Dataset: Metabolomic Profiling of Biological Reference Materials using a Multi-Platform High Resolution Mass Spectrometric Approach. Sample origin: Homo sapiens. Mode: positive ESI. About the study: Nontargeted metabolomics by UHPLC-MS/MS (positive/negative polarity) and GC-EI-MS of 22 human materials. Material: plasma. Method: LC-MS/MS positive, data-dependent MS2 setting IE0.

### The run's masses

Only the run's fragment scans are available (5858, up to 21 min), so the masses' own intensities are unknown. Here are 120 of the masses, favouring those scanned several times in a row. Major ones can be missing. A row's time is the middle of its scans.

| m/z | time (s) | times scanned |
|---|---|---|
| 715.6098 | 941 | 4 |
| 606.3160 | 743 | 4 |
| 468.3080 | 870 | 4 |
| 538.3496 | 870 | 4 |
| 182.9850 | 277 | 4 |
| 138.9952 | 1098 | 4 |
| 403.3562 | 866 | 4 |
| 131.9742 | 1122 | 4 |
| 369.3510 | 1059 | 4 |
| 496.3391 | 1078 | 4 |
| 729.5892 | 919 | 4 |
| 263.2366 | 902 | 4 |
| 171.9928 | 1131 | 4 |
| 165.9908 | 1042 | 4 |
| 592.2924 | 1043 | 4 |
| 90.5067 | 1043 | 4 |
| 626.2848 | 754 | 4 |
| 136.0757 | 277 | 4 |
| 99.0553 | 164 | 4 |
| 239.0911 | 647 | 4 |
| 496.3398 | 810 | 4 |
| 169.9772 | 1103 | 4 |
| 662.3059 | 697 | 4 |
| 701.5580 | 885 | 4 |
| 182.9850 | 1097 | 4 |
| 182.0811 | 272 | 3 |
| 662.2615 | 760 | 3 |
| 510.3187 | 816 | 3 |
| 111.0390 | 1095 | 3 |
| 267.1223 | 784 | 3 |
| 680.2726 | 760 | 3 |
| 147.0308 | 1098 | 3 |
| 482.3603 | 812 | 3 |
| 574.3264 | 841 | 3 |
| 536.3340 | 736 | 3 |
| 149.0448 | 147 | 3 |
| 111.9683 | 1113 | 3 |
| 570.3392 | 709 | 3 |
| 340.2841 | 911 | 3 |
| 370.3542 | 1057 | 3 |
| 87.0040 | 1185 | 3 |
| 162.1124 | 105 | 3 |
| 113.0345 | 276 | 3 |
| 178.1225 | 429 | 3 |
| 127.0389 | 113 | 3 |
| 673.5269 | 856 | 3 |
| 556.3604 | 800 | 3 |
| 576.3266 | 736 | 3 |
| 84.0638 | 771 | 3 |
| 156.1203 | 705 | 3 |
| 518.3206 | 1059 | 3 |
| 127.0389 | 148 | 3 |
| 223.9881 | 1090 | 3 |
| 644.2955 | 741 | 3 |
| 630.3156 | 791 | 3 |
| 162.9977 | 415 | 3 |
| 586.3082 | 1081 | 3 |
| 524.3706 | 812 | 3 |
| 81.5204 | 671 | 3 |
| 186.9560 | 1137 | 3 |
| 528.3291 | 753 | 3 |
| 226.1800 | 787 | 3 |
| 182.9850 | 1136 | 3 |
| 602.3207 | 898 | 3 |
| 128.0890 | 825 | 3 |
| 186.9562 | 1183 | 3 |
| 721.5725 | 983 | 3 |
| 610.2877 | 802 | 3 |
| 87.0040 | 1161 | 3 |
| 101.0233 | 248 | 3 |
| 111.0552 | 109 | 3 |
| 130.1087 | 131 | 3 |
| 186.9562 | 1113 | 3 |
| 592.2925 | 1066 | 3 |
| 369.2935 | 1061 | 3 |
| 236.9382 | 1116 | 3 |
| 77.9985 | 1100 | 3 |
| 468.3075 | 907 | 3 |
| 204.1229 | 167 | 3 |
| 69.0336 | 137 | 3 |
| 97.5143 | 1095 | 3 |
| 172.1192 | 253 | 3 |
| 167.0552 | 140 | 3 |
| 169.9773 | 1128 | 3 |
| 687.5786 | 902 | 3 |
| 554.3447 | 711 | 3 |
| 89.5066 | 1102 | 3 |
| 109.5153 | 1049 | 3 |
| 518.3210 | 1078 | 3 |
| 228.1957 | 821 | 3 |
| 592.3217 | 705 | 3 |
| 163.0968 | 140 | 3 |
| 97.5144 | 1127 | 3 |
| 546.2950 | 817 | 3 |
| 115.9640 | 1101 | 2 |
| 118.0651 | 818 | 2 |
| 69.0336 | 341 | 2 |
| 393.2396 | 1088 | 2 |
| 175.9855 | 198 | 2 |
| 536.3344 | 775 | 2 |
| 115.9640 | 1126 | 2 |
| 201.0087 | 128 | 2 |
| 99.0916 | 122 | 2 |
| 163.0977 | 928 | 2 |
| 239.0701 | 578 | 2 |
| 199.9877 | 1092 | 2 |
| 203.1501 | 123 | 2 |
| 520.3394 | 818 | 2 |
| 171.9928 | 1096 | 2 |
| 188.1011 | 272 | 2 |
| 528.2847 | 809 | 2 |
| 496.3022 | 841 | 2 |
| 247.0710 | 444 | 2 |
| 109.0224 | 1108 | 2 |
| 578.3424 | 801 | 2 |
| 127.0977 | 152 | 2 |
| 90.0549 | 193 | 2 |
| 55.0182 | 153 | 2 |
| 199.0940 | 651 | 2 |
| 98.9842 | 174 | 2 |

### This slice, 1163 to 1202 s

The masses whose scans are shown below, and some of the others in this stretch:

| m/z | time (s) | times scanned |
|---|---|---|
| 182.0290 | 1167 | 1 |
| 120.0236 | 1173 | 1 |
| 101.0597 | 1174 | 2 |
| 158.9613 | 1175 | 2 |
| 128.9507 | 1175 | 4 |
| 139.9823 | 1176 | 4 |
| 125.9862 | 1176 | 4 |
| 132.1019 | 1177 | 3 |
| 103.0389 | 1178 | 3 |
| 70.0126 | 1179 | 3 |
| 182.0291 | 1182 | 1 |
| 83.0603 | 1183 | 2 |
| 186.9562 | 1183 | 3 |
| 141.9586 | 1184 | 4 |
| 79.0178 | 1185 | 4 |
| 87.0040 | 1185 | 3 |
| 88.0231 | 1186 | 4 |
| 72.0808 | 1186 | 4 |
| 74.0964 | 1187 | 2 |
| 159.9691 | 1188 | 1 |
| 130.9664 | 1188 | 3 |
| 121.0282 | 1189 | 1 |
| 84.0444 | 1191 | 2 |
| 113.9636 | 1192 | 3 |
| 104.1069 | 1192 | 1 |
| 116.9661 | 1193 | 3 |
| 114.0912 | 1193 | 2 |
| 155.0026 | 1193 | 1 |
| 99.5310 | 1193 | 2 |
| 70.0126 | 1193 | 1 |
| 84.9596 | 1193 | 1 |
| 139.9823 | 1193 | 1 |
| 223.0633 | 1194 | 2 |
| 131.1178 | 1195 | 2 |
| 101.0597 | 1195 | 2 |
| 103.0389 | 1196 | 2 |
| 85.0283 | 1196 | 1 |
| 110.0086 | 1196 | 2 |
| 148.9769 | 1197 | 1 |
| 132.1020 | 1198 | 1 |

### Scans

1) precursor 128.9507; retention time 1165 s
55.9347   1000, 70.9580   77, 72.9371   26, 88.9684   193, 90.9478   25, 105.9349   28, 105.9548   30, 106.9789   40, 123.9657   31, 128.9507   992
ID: Likely inorganic or metal-containing ion.

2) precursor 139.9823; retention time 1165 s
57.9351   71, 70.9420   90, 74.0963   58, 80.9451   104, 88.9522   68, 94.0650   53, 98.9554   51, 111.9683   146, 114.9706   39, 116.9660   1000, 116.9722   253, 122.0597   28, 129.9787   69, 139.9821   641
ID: Likely inorganic or metal-containing ion.

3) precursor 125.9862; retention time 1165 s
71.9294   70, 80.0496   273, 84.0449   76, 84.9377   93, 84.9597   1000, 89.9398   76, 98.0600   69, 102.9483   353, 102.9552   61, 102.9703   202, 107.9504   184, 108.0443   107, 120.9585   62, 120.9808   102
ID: Likely inorganic or metal-containing ion.

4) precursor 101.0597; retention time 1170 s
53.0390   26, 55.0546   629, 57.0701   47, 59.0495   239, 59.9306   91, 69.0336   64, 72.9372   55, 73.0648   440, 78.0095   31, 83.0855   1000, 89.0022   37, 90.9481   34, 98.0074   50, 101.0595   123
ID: Likely formula C5H8O2 ([M+H]+, ion C5H9O2+).
Possible structures for C5H8O2 [M+H]+ (probability): 0.20 Methyl methacrylate, C=C(C)C(=O)OC; 0.05 Tiglic acid, CC=C(C)C(=O)O; 0.75 not listed

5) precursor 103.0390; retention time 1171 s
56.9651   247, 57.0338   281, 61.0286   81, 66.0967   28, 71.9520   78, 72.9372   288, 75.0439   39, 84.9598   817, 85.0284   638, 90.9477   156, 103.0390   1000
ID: Likely formula C4H6O3 ([M+H]+, ion C4H7O3+).

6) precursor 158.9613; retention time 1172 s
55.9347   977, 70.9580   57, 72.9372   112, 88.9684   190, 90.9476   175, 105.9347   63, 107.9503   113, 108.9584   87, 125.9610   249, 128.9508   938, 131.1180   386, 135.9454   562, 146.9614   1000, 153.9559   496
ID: Likely salt cluster ion.

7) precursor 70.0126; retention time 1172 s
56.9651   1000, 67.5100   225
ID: Likely inorganic or metal-containing ion. This scan alone may not settle the call.

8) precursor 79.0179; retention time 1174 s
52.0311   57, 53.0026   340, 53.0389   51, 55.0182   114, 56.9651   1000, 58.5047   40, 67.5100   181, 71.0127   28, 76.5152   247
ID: The ion is C5H3O+. May be an in-source fragment. Much of the strong signal is not assigned to this ion.

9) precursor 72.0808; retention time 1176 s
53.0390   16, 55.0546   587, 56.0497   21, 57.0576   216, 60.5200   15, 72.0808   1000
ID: Likely formula C4H9N ([M+H]+, ion C4H10N+).
Possible structures (probability): 0.12 Pyrrolidine, C1CCNC1 as [M+H]+; 0.05 1-amino-2-methylpropan-2-ol, CC(C)(O)CN as [M+H-H2O]+; 0.83 not listed

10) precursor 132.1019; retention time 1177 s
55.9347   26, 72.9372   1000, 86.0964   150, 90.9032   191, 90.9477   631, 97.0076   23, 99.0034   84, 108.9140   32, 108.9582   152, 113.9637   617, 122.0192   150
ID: The ion is C6H14NO2+. Much of the strong signal is not assigned to this ion.

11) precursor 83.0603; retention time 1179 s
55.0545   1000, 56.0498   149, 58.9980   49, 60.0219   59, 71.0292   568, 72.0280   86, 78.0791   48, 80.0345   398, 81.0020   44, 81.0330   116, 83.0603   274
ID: Likely formula C4H6N2 ([M+H]+, ion C4H7N2+).

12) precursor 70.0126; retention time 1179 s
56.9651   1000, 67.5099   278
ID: Likely inorganic or metal-containing ion. This scan alone may not settle the call.

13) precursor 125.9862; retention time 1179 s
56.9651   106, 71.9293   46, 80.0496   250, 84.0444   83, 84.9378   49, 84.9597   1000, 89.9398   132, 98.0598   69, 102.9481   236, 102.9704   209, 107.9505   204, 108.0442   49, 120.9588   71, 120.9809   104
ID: Likely inorganic or metal-containing ion.

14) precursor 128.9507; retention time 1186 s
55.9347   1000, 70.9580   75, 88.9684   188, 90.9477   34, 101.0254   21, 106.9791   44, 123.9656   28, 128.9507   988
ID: Likely inorganic or metal-containing ion.

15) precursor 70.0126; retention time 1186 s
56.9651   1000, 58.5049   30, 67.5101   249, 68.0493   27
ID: Likely inorganic or metal-containing ion. This scan alone may not settle the call.

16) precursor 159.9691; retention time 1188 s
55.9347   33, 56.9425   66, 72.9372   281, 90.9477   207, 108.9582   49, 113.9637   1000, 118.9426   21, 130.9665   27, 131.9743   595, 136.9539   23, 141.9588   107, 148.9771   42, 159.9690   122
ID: Likely inorganic or metal-containing ion.

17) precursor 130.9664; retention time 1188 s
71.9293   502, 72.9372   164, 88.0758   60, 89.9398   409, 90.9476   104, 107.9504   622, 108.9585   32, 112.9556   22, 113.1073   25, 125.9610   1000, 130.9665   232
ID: Likely inorganic or metal-containing ion.

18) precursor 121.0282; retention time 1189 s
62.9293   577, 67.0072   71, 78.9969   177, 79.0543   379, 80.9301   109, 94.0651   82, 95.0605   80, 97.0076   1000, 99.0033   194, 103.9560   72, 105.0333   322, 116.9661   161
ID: Unassigned.

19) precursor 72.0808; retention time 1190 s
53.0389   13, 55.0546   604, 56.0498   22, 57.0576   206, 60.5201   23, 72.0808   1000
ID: Likely formula C4H9N ([M+H]+, ion C4H10N+).
Possible structures (probability): 0.12 Pyrrolidine, C1CCNC1 as [M+H]+; 0.05 1-amino-2-methylpropan-2-ol, CC(C)(O)CN as [M+H-H2O]+; 0.83 not listed

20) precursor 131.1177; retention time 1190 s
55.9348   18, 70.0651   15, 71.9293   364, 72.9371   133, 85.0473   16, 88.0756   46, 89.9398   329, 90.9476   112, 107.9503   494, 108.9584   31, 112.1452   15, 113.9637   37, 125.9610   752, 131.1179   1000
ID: The ion is C6H15N2O+. Much of the strong signal is not assigned to this ion.

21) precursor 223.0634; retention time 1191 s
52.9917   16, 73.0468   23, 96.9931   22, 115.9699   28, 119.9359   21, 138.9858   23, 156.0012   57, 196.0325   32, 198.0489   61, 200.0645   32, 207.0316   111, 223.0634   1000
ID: Likely siloxane background ion.

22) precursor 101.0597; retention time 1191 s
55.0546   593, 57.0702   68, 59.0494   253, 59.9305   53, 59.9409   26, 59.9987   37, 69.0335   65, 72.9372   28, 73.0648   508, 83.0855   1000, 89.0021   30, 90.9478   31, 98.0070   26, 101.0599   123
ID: Likely formula C5H8O2 ([M+H]+, ion C5H9O2+).
Possible structures for C5H8O2 [M+H]+ (probability): 0.20 Methyl methacrylate, C=C(C)C(=O)OC; 0.05 Tiglic acid, CC=C(C)C(=O)O; 0.75 not listed

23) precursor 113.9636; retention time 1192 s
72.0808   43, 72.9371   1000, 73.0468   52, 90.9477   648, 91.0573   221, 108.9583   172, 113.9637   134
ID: Probably not a sample metabolite as such: iron adduct ion, FeC2H4NO+.

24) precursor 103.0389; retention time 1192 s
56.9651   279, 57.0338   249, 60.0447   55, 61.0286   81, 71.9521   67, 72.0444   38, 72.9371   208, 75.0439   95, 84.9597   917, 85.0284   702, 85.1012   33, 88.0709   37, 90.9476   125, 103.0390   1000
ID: Likely formula C4H6O3 ([M+H]+, ion C4H7O3+).

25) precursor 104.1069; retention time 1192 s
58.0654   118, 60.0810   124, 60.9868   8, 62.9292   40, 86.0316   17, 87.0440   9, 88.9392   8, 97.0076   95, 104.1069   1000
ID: Tentatively Choline, C[N+](C)(C)CCO or a related isomer (C5H14NO, [M]+). Likely class: Organonitrogen compounds.
Possible structures for C5H14NO [M]+ (probability): 0.45 Choline, C[N+](C)(C)CCO; 0.55 not listed

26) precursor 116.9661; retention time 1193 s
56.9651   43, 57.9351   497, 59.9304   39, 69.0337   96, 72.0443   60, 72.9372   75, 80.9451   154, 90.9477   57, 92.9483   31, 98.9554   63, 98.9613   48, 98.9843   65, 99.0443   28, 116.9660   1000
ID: Likely inorganic or metal-containing ion.

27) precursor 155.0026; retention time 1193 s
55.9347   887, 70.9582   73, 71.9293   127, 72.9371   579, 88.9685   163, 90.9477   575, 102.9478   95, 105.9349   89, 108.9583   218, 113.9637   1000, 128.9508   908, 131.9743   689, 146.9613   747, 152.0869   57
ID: Likely inorganic or metal-containing ion.

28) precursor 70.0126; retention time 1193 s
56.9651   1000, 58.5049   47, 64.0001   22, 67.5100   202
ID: Likely inorganic or metal-containing ion. This scan alone may not settle the call.

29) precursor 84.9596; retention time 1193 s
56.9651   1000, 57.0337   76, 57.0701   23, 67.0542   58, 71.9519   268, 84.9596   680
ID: Neutral losses: CO to 56.9651.

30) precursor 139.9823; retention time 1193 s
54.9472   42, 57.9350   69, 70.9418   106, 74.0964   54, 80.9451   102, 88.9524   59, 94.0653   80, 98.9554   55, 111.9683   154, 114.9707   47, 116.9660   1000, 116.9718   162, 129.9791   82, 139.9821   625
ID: Likely inorganic or metal-containing ion.

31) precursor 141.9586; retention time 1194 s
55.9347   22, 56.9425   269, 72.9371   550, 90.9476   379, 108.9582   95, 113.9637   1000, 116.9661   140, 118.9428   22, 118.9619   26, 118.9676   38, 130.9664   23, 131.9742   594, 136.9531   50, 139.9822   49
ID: Likely inorganic or metal-containing ion.

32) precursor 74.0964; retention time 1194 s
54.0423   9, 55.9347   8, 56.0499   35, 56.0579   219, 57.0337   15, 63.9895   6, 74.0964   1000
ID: The ion is C4H12N+.

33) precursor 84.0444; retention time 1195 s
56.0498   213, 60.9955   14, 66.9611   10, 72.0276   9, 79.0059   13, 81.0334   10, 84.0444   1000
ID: Likely formula C4H5NO ([M+H]+, ion C4H6NO+).

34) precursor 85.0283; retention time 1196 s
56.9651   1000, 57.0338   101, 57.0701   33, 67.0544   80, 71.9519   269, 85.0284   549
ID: Likely formula C4H4O2 ([M+H]+, ion C4H5O2+).

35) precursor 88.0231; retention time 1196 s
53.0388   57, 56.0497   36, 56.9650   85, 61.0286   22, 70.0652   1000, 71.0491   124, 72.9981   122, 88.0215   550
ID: No annotation.

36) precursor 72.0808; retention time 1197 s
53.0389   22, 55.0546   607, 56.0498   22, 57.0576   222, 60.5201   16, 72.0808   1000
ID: Likely formula C4H9N ([M+H]+, ion C4H10N+).
Possible structures (probability): 0.25 Pyrrolidine, C1CCNC1 as [M+H]+; 0.05 1-amino-2-methylpropan-2-ol, CC(C)(O)CN as [M+H-H2O]+; 0.70 not listed

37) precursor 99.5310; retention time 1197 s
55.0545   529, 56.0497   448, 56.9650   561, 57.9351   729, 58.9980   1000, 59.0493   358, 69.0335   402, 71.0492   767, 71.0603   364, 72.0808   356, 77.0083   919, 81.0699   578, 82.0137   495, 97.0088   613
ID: Unassigned.

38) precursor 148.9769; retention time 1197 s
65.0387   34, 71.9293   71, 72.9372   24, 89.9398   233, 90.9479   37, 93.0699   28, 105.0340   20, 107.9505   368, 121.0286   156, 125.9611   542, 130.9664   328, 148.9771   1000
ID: Likely inorganic or metal-containing ion.

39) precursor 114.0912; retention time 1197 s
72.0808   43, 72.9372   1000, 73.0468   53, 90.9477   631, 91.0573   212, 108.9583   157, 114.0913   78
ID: Tentative composition C6H12NO+. Much of the strong signal is not assigned to this ion.

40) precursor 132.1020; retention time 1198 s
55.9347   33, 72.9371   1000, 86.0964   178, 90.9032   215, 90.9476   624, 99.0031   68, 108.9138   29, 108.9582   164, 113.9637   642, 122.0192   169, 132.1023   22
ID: The ion is C6H14NO2+. Much of the strong signal is not assigned to this ion.

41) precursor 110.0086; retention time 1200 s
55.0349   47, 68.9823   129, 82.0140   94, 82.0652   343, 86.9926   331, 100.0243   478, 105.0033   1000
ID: Probably not a sample metabolite as such: magnesium adduct ion, MgC3H4NO2+.

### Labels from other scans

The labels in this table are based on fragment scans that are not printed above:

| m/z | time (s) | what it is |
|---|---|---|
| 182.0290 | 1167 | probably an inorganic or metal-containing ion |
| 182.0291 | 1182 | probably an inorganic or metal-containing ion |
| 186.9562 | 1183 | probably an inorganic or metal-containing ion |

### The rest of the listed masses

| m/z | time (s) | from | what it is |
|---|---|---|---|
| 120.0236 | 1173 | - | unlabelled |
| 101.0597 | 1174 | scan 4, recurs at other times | probably C5H8O2 [M+H]+ (perhaps background, or a peak's tail) |
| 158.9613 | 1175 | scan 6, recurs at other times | probably a salt cluster ion (perhaps background, or a peak's tail) |
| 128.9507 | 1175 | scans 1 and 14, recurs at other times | probably an inorganic or metal-containing ion (perhaps background, or a peak's tail) |
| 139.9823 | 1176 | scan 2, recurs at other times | probably an inorganic or metal-containing ion (perhaps background, or a peak's tail) |
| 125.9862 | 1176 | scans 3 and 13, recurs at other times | probably an inorganic or metal-containing ion (perhaps background, or a peak's tail) |
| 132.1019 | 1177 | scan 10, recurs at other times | probably C6H14NO2+ (the spectrum may be mixed) (perhaps background, or a peak's tail) |
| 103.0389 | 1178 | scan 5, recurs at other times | probably C4H6O3 [M+H]+ (perhaps background, or a peak's tail) |
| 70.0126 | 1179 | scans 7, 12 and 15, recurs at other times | probably an inorganic or metal-containing ion (perhaps background, or a peak's tail) |
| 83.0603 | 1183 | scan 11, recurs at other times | probably C4H6N2 [M+H]+ (perhaps background, or a peak's tail) |
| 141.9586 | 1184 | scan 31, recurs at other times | probably an inorganic or metal-containing ion (perhaps background, or a peak's tail) |
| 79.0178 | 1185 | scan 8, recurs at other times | probably C5H3O+ (the spectrum may be mixed) (perhaps background, or a peak's tail) |
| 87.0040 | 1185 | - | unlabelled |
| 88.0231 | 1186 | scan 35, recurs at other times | unlabelled (perhaps background, or a peak's tail) |
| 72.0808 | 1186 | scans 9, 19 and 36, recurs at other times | probably C4H9N [M+H]+ (perhaps background, or a peak's tail) |
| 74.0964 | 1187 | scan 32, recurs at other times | probably C4H12N+ (perhaps background, or a peak's tail) |
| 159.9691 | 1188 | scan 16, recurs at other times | probably an inorganic or metal-containing ion (perhaps background, or a peak's tail) |
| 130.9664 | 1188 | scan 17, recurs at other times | probably an inorganic or metal-containing ion (perhaps background, or a peak's tail) |
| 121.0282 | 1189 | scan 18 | unlabelled |
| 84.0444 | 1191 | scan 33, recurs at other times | probably C4H5NO [M+H]+ (perhaps background, or a peak's tail) |
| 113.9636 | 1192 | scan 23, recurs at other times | probably an iron adduct ion (perhaps background, or a peak's tail) |
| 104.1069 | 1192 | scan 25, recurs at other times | tentatively Choline or an isomer, C5H14NO [M]+ (perhaps background, or a peak's tail) |
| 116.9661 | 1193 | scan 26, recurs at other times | probably an inorganic or metal-containing ion (perhaps background, or a peak's tail) |
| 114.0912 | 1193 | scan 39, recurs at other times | tentatively C6H12NO+ (the spectrum may be mixed) (perhaps background, or a peak's tail) |
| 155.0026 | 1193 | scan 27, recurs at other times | probably an inorganic or metal-containing ion (perhaps background, or a peak's tail) |
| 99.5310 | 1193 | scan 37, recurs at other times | unlabelled (perhaps background, or a peak's tail) |
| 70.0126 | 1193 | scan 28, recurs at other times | probably an inorganic or metal-containing ion (perhaps background, or a peak's tail) |
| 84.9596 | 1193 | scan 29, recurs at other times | unlabelled (perhaps background, or a peak's tail) |
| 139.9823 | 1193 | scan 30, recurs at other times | probably an inorganic or metal-containing ion (perhaps background, or a peak's tail) |
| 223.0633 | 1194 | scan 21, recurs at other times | probably a siloxane background ion (perhaps background, or a peak's tail) |
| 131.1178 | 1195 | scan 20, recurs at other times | probably C6H15N2O+ (the spectrum may be mixed) (perhaps background, or a peak's tail) |
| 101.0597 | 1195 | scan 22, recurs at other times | probably C5H8O2 [M+H]+ (perhaps background, or a peak's tail) |
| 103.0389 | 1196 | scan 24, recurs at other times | probably C4H6O3 [M+H]+ (perhaps background, or a peak's tail) |
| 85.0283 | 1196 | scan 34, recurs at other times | probably C4H4O2 [M+H]+ (perhaps background, or a peak's tail) |
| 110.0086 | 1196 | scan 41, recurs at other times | probably a magnesium adduct ion (perhaps background, or a peak's tail) |
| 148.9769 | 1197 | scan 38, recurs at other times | probably an inorganic or metal-containing ion (perhaps background, or a peak's tail) |
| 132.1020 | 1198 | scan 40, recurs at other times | probably C6H14NO2+ (the spectrum may be mixed) (perhaps background, or a peak's tail) |